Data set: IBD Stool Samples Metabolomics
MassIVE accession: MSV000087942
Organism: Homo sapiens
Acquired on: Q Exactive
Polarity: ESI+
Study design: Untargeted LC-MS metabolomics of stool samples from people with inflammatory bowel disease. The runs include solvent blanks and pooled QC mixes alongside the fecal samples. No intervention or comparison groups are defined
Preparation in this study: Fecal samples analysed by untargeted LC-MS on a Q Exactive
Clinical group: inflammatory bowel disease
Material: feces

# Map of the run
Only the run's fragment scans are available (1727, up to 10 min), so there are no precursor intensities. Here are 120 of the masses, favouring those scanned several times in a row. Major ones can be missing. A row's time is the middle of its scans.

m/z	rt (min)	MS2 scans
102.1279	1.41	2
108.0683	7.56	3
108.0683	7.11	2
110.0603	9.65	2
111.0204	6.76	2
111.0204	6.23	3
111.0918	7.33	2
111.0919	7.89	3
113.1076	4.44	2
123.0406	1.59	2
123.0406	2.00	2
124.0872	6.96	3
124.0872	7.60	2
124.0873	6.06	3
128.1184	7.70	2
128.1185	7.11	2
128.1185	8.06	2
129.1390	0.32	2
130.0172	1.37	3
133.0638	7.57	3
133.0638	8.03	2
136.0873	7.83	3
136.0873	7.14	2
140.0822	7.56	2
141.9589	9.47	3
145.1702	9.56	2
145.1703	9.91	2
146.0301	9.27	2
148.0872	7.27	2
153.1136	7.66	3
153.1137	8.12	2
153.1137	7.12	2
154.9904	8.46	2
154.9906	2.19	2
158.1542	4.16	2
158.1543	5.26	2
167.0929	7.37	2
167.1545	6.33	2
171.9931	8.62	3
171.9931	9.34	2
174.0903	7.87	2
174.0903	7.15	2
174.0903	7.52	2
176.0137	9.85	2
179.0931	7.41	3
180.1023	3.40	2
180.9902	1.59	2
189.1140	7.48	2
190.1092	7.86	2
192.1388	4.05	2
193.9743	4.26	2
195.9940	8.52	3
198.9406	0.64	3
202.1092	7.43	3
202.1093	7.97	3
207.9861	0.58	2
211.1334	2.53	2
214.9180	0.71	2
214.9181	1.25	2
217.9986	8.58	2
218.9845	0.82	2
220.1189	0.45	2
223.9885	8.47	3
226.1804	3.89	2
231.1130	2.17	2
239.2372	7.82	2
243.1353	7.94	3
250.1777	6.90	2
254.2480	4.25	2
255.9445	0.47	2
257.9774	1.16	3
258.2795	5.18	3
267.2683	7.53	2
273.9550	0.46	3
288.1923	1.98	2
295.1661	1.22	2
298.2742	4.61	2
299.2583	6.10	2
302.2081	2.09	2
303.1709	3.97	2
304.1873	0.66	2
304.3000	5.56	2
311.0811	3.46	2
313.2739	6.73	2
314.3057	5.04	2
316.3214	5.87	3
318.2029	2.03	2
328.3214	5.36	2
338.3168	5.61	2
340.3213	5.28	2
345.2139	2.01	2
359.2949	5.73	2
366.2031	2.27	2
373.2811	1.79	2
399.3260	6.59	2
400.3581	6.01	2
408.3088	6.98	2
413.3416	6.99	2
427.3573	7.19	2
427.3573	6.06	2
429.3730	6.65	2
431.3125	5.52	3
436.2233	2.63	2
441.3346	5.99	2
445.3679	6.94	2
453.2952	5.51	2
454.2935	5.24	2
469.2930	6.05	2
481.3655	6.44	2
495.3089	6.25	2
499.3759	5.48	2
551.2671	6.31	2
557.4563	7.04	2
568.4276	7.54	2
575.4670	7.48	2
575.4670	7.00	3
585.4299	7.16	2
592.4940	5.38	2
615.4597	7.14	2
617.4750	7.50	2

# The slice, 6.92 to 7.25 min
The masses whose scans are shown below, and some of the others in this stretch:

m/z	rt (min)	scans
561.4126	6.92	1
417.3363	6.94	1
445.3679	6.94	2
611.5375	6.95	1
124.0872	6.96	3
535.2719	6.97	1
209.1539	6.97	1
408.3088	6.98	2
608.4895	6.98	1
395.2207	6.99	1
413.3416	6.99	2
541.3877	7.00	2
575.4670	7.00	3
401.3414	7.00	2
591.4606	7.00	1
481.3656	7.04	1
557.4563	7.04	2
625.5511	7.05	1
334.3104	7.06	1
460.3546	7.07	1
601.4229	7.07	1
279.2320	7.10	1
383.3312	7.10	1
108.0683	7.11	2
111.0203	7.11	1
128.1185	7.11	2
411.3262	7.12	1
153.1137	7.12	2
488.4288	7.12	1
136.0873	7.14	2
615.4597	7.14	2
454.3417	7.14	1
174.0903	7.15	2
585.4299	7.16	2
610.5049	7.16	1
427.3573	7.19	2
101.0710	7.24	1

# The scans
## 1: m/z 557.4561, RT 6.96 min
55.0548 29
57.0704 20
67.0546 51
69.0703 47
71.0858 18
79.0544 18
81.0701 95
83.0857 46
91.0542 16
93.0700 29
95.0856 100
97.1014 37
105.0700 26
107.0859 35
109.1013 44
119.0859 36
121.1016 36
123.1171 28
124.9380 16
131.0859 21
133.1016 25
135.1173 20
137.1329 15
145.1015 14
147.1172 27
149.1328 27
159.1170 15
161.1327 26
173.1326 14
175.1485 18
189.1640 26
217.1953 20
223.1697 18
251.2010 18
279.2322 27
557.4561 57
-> Composition C36H61O4+; not identified further. Estimated probability 1.00. Class: Fatty Acyls.
Peak formulas, by exact mass: 55.0548 C4H7+; 57.0704 C4H9+; 67.0546 C5H7+; 69.0703 C5H9+; 71.0858 C5H11+; 79.0544 C6H7+; 81.0701 C6H9+; 83.0857 C6H11+; 91.0542 C7H7+; 93.0700 C7H9+; 95.0856 C7H11+; 97.1014 C7H13+; 105.0700 C8H9+; 107.0859 C8H11+; 109.1013 C8H13+; 119.0859 C9H11+; 121.1016 C9H13+; 123.1171 C9H15+; 131.0859 C10H11+; 133.1016 C10H13+; 135.1173 C10H15+; 137.1329 C10H17+; 145.1015 C11H13+; 147.1172 C11H15+; 149.1328 C11H17+; 159.1170 C12H15+; 161.1327 C12H17+; 173.1326 C13H17+; 175.1485 C13H19+; 189.1640 C14H21+; 217.1953 C16H25+; 223.1697 C14H23O2+; 251.2010 C16H27O2+; 279.2322 C18H31O2+; 557.4561 C36H61O4+ precursor

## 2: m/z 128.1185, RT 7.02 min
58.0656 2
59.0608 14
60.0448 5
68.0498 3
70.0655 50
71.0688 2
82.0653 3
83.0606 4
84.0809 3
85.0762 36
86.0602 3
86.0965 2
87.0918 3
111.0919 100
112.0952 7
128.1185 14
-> Composition C6H14N3+; not identified further. Estimated probability 1.00.
Structure candidates for C6H13N3 [M+H]+, most likely first: 10% 2-(2-methyl-4,5-dihydroimidazol-1-yl)ethanamine, CC1=NCCN1CCN; 90% something else
Peak formulas, by exact mass: 59.0608 C2H7N2+ loss of C4H7N; 70.0655 C4H8N+ loss of C2H6N2; 83.0606 C4H7N2+ loss of C2H7N; 85.0762 C4H9N2+ loss of C2H5N; 111.0919 C6H11N2+ loss of NH3; 128.1185 C6H14N3+ precursor

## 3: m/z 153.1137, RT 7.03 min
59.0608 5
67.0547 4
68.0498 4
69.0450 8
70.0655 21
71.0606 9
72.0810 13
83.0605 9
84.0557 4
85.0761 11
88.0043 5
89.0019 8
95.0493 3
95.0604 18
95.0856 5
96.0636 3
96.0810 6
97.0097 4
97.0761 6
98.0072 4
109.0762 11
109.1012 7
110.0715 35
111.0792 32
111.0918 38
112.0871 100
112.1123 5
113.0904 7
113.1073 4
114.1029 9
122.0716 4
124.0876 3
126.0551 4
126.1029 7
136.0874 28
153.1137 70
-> Composition C7H13N4+; not identified further. Estimated probability 1.00.
Peak formulas, by exact mass: 59.0608 C2H7N2+ loss of C5H6N2; 67.0547 C5H7+ loss of C2H6N4; 69.0450 C3H5N2+ loss of C4H8N2; 70.0655 C4H8N+ loss of C3H5N3; 71.0606 C3H7N2+ loss of C4H6N2; 72.0810 C4H10N+ loss of C3H3N3; 83.0605 C4H7N2+ loss of C3H6N2; 84.0557 C3H6N3+ loss of C4H7N; 85.0761 C4H9N2+ loss of C3H4N2; 95.0604 C5H7N2+ loss of C2H6N2; 96.0810 C6H10N+ loss of CH3N3; 97.0761 C5H9N2+ loss of C2H4N2; 109.0762 C6H9N2+ loss of CH4N2; 110.0715 C5H8N3+ loss of C2H5N; 111.0918 C6H11N2+ loss of CH2N2; 112.0871 C5H10N3+ loss of C2H3N; 114.1029 C5H12N3+ loss of C2HN; 122.0716 C6H8N3+ loss of CH5N; 126.1029 C6H12N3+ loss of HCN; 136.0874 C7H10N3+ loss of NH3; 153.1137 C7H13N4+ precursor

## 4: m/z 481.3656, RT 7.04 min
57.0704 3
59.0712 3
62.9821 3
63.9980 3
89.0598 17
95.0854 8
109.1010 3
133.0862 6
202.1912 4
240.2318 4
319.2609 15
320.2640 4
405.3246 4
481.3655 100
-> Ion formula probably C30H50NaO3+. Another ion of the same compound would help confirm this. Estimated probability 0.67.
Peak formulas, by exact mass: 57.0704 C4H9+; 95.0854 C7H11+; 109.1010 C8H13+; 319.2609 C19H36NaO2+; 481.3655 C30H50NaO3+ precursor

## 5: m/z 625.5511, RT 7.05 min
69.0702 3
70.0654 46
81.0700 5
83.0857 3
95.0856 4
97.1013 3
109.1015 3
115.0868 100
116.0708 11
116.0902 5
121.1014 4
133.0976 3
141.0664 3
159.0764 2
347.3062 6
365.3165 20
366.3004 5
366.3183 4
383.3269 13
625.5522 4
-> Ion C37H73N2O5+, likely [M+H]+ of C37H72N2O5; structure open. Estimated probability 0.98.
Structure candidates for C37H72N2O5 [M+H]+, most likely first: 15% Ornithine-containing lipid, CC(C)CCCCCCCCCCCC(=O)OC(CCCCCCCCCCCC(C)C)CC(=O)NC(CCCN)C(=O)O; 6% CCCCCCCCCCCCCCC(CC(=O)NC(CCCN)C(=O)O)OC(=O)CCCCCCCCCCCC(C)C (in silico); 3% CCCCCCCCCCCCCCC(=O)OC(CCCCCCCCCCCCCC)CC(=O)NC(CCCN)C(=O)O (in silico); 76% something else
Peak formulas, by exact mass: 70.0654 C4H8N+; 81.0700 C6H9+; 115.0868 C5H11N2O+; 116.0708 C5H10NO2+; 365.3165 C22H41N2O2+; 366.3004 C22H40NO3+; 383.3269 C22H43N2O3+; 625.5522 C37H73N2O5+ precursor

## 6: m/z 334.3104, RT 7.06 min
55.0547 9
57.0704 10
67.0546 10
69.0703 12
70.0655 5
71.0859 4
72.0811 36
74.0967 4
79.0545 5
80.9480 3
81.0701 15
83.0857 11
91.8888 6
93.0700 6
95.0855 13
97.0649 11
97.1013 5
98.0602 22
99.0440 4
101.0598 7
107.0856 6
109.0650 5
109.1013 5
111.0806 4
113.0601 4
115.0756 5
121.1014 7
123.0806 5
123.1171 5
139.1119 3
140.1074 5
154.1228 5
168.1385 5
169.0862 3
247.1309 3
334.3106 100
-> Composition C22H40NO+; not identified further. Estimated probability 1.00.
Peak formulas, by exact mass: 55.0547 C4H7+; 57.0704 C4H9+; 67.0546 C5H7+; 69.0703 C5H9+; 70.0655 C4H8N+; 71.0859 C5H11+; 72.0811 C4H10N+; 74.0967 C4H12N+; 79.0545 C6H7+; 81.0701 C6H9+; 83.0857 C6H11+; 93.0700 C7H9+; 95.0855 C7H11+; 97.0649 C6H9O+; 97.1013 C7H13+; 98.0602 C5H8NO+; 107.0856 C8H11+; 109.0650 C7H9O+; 109.1013 C8H13+; 111.0806 C7H11O+; 121.1014 C9H13+; 123.0806 C8H11O+; 123.1171 C9H15+; 139.1119 C9H15O+; 140.1074 C8H14NO+; 154.1228 C9H16NO+; 168.1385 C10H18NO+; 334.3106 C22H40NO+ precursor

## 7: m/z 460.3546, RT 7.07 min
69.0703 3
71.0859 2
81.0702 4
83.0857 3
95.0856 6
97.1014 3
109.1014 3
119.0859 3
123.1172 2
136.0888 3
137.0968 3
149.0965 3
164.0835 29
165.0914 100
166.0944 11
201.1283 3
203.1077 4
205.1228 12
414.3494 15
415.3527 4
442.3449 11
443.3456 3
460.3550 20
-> Ranked ion formulas (unconfirmed): C25H51NO4P+, score 0.52; C27H46N3O3+, score 0.46. Top candidate: [M+H]+ of C25H50NO4P. Under C25H51NO4P+: peaks explained: 442.3449 C25H49NO3P+, 95.0856 C7H11+, 81.0702 C6H9+. Losses from the precursor: H2O to 442.3449, CH2O2 to 414.3494.

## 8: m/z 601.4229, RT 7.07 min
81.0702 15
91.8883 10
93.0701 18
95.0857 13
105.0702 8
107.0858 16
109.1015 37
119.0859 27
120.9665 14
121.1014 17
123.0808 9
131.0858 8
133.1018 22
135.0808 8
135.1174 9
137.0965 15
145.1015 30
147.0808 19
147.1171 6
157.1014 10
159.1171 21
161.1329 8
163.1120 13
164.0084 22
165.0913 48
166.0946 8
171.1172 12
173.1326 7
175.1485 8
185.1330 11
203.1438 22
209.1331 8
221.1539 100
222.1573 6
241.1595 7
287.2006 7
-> Composition C40H57O4+; not identified further. Estimated probability 1.00.
Peak formulas, by exact mass: 81.0702 C6H9+; 93.0701 C7H9+; 95.0857 C7H11+; 105.0702 C8H9+; 107.0858 C8H11+; 109.1015 C8H13+; 119.0859 C9H11+; 121.1014 C9H13+; 123.0808 C8H11O+; 131.0858 C10H11+; 133.1018 C10H13+; 135.0808 C9H11O+; 135.1174 C10H15+; 137.0965 C9H13O+; 145.1015 C11H13+; 147.0808 C10H11O+; 147.1171 C11H15+; 157.1014 C12H13+; 159.1171 C12H15+; 161.1329 C12H17+; 163.1120 C11H15O+; 165.0913 C10H13O2+; 171.1172 C13H15+; 173.1326 C13H17+; 175.1485 C13H19+; 185.1330 C14H17+; 203.1438 C14H19O+; 209.1331 C16H17+; 221.1539 C14H21O2+; 241.1595 C17H21O+; 287.2006 C19H27O2+

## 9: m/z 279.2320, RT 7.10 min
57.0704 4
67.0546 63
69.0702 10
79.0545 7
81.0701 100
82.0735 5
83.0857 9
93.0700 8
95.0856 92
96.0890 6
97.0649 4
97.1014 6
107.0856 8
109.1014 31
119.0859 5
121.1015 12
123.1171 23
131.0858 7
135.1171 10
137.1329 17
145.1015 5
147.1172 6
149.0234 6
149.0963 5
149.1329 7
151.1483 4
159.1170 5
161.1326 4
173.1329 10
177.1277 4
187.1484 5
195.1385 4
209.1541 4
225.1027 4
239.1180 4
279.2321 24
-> Composition C18H31O2+; not identified further. Estimated probability 1.00. Class: Fatty Acyls.
Peak formulas, by exact mass: 67.0546 C5H7+; 69.0702 C5H9+; 79.0545 C6H7+; 81.0701 C6H9+; 83.0857 C6H11+; 93.0700 C7H9+; 95.0856 C7H11+; 97.0649 C6H9O+; 97.1014 C7H13+; 107.0856 C8H11+; 109.1014 C8H13+; 119.0859 C9H11+; 121.1015 C9H13+; 123.1171 C9H15+; 131.0858 C10H11+; 135.1171 C10H15+; 137.1329 C10H17+; 145.1015 C11H13+; 147.1172 C11H15+; 149.0963 C10H13O+; 149.1329 C11H17+; 151.1483 C11H19+; 161.1326 C12H17+; 177.1277 C12H17O+; 209.1541 C13H21O2+ loss of C5H10; 279.2321 C18H31O2+ precursor

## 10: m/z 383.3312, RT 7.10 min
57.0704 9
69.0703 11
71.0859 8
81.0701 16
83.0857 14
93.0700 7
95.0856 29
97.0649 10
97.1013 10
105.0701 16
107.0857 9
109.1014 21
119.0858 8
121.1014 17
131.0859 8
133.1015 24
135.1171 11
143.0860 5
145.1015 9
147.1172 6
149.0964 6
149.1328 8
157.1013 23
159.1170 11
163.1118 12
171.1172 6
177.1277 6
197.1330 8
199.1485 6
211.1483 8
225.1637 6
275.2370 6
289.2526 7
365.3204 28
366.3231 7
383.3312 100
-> Composition C27H43O+; not identified further. Estimated probability 1.00. Class: Steroids and steroid derivatives.
Peak formulas, by exact mass: 57.0704 C4H9+; 69.0703 C5H9+; 71.0859 C5H11+; 81.0701 C6H9+; 83.0857 C6H11+; 93.0700 C7H9+; 95.0856 C7H11+; 97.0649 C6H9O+; 97.1013 C7H13+; 105.0701 C8H9+; 107.0857 C8H11+; 109.1014 C8H13+; 119.0858 C9H11+; 121.1014 C9H13+; 131.0859 C10H11+; 133.1015 C10H13+; 135.1171 C10H15+; 143.0860 C11H11+; 145.1015 C11H13+; 147.1172 C11H15+; 149.0964 C10H13O+; 149.1328 C11H17+; 157.1013 C12H13+; 159.1170 C12H15+; 163.1118 C11H15O+; 171.1172 C13H15+; 177.1277 C12H17O+; 197.1330 C15H17+; 199.1485 C15H19+; 211.1483 C16H19+; 225.1637 C17H21+; 275.2370 C19H31O+; 289.2526 C20H33O+ loss of C7H10; 365.3204 C27H41+ loss of H2O; 383.3312 C27H43O+ precursor

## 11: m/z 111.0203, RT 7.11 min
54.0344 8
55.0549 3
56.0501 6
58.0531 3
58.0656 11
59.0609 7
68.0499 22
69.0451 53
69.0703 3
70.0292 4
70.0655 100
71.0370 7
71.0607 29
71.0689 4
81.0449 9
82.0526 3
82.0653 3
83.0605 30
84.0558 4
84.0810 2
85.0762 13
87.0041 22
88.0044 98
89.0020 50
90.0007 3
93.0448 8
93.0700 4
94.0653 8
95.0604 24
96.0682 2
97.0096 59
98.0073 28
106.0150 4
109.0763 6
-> No annotation.

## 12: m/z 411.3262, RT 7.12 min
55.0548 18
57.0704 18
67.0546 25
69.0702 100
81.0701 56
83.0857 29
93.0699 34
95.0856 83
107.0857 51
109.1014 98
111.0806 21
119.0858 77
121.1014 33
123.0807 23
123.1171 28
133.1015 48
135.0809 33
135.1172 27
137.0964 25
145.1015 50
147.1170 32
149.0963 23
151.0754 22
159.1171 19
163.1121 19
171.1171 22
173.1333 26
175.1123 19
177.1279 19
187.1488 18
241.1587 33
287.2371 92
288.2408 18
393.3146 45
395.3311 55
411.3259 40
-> Composition C28H43O2+; not identified further. Estimated probability 1.00.
Peak formulas, by exact mass: 55.0548 C4H7+; 57.0704 C4H9+; 67.0546 C5H7+; 69.0702 C5H9+; 81.0701 C6H9+; 83.0857 C6H11+; 93.0699 C7H9+; 95.0856 C7H11+; 107.0857 C8H11+; 109.1014 C8H13+; 111.0806 C7H11O+; 119.0858 C9H11+; 121.1014 C9H13+; 123.0807 C8H11O+; 123.1171 C9H15+; 133.1015 C10H13+; 135.0809 C9H11O+; 135.1172 C10H15+; 137.0964 C9H13O+; 145.1015 C11H13+; 147.1170 C11H15+; 149.0963 C10H13O+; 151.0754 C9H11O2+; 159.1171 C12H15+; 163.1121 C11H15O+; 171.1171 C13H15+; 173.1333 C13H17+; 175.1123 C12H15O+; 177.1279 C12H17O+; 187.1488 C14H19+; 241.1587 C17H21O+; 287.2371 C20H31O+; 393.3146 C28H41O+ loss of H2O; 411.3259 C28H43O2+ precursor

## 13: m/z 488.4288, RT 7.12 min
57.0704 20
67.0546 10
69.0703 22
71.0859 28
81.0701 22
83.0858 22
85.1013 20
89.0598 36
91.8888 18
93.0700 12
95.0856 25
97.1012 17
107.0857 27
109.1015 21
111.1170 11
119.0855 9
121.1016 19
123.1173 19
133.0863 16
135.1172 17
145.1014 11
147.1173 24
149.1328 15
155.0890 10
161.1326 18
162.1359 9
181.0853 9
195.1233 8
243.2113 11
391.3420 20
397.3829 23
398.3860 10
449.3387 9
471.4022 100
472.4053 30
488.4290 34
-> Losses from the precursor: NH3 to 471.4022. Fragments with one fitting formula: 161.1326 C12H17+, 149.1328 C11H17+, 147.1173 C11H15+, 145.1014 C11H13+, 135.1172 C10H15+, 133.0863 C6H13O3+, 123.1173 C9H15+, 121.1016 C9H13+, 119.0855 C9H11+, 111.1170 C8H15+, 109.1015 C8H13+, 107.0857 C8H11+, 97.1012 C7H13+, 95.0856 C7H11+, 93.0700 C7H9+, 89.0598 C4H9O2+, 85.1013 C6H13+, 83.0858 C6H11+, 81.0701 C6H9+, 71.0859 C5H11+, 69.0703 C5H9+, 67.0546 C5H7+, 57.0704 C4H9+. Often a marker: 133.0863 (polyethylene glycol unit), 89.0598 (polyethylene glycol unit); isomers are possible.

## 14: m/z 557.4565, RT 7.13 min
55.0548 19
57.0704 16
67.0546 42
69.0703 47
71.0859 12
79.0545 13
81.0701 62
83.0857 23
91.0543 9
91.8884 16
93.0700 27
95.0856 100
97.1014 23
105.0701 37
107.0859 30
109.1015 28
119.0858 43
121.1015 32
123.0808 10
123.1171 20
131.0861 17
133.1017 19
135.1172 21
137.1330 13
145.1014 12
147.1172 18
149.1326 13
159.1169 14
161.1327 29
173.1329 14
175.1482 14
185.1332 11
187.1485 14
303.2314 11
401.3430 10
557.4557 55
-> Composition C36H61O4+; not identified further. Estimated probability 1.00. Class: Fatty Acyls.
Peak formulas, by exact mass: 55.0548 C4H7+; 57.0704 C4H9+; 67.0546 C5H7+; 69.0703 C5H9+; 71.0859 C5H11+; 79.0545 C6H7+; 81.0701 C6H9+; 83.0857 C6H11+; 91.0543 C7H7+; 93.0700 C7H9+; 95.0856 C7H11+; 97.1014 C7H13+; 105.0701 C8H9+; 107.0859 C8H11+; 109.1015 C8H13+; 119.0858 C9H11+; 121.1015 C9H13+; 123.0808 C8H11O+; 123.1171 C9H15+; 131.0861 C10H11+; 133.1017 C10H13+; 135.1172 C10H15+; 137.1330 C10H17+; 145.1014 C11H13+; 147.1172 C11H15+; 149.1326 C11H17+; 159.1169 C12H15+; 161.1327 C12H17+; 173.1329 C13H17+; 175.1482 C13H19+; 185.1332 C14H17+; 187.1485 C14H19+; 401.3430 C27H45O2+; 557.4557 C36H61O4+ precursor

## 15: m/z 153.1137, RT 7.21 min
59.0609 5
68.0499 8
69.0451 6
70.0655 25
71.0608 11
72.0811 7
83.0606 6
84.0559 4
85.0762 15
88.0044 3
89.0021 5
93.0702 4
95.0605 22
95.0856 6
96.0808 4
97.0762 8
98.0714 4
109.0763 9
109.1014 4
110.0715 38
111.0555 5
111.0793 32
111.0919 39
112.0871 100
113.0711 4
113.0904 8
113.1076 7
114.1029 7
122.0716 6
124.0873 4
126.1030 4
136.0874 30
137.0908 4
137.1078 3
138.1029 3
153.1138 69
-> Composition C7H13N4+; not identified further. Estimated probability 1.00.
Peak formulas, by exact mass: 59.0609 C2H7N2+ loss of C5H6N2; 68.0499 C4H6N+ loss of C3H7N3; 69.0451 C3H5N2+ loss of C4H8N2; 70.0655 C4H8N+ loss of C3H5N3; 71.0608 C3H7N2+ loss of C4H6N2; 72.0811 C4H10N+ loss of C3H3N3; 83.0606 C4H7N2+ loss of C3H6N2; 85.0762 C4H9N2+ loss of C3H4N2; 95.0605 C5H7N2+ loss of C2H6N2; 97.0762 C5H9N2+ loss of C2H4N2; 98.0714 C4H8N3+ loss of C3H5N; 109.0763 C6H9N2+ loss of CH4N2; 110.0715 C5H8N3+ loss of C2H5N; 111.0919 C6H11N2+ loss of CH2N2; 112.0871 C5H10N3+ loss of C2H3N; 113.1076 C6H13N2+ loss of CN2; 114.1029 C5H12N3+ loss of C2HN; 122.0716 C6H8N3+ loss of CH5N; 124.0873 C6H10N3+ loss of CH3N; 126.1030 C6H12N3+ loss of HCN; 136.0874 C7H10N3+ loss of NH3; 153.1138 C7H13N4+ precursor

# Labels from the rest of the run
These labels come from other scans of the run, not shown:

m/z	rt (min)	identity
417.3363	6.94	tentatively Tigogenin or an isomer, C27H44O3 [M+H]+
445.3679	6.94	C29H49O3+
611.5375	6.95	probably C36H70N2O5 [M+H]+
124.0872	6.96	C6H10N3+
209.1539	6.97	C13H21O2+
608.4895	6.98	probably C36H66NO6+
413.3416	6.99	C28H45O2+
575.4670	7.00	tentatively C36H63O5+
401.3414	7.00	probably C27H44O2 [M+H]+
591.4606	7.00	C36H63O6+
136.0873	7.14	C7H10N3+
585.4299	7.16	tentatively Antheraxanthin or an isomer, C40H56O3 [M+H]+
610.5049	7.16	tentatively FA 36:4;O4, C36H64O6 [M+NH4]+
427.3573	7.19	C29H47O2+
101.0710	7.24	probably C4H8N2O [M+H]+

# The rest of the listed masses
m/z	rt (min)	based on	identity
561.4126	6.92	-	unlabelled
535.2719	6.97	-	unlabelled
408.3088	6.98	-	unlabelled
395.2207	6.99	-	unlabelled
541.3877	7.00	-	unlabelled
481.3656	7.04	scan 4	tentatively C30H50NaO3+
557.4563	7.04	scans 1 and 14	C36H61O4+
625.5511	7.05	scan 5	probably C37H72N2O5 [M+H]+
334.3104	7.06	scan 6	C22H40NO+
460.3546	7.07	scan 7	unlabelled
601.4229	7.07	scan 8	C40H57O4+
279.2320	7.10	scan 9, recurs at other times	C18H31O2+ (perhaps background, or a peak's tail)
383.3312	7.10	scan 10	C27H43O+
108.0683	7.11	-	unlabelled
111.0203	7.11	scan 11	unlabelled
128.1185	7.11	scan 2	C6H14N3+
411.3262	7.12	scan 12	C28H43O2+
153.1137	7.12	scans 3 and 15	C7H13N4+
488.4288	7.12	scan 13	unlabelled
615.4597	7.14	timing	probably [M+Na]+ of the molecule that gives 610.5049 (tentatively FA 36:4;O4)
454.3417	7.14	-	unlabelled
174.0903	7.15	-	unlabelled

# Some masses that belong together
- At 7.16 min, 2 masses probably come from one molecule, tentatively FA 36:4;O4 (C36H64O6): 610.5049 [M+NH4]+ and 615.4597 [M+Na]+.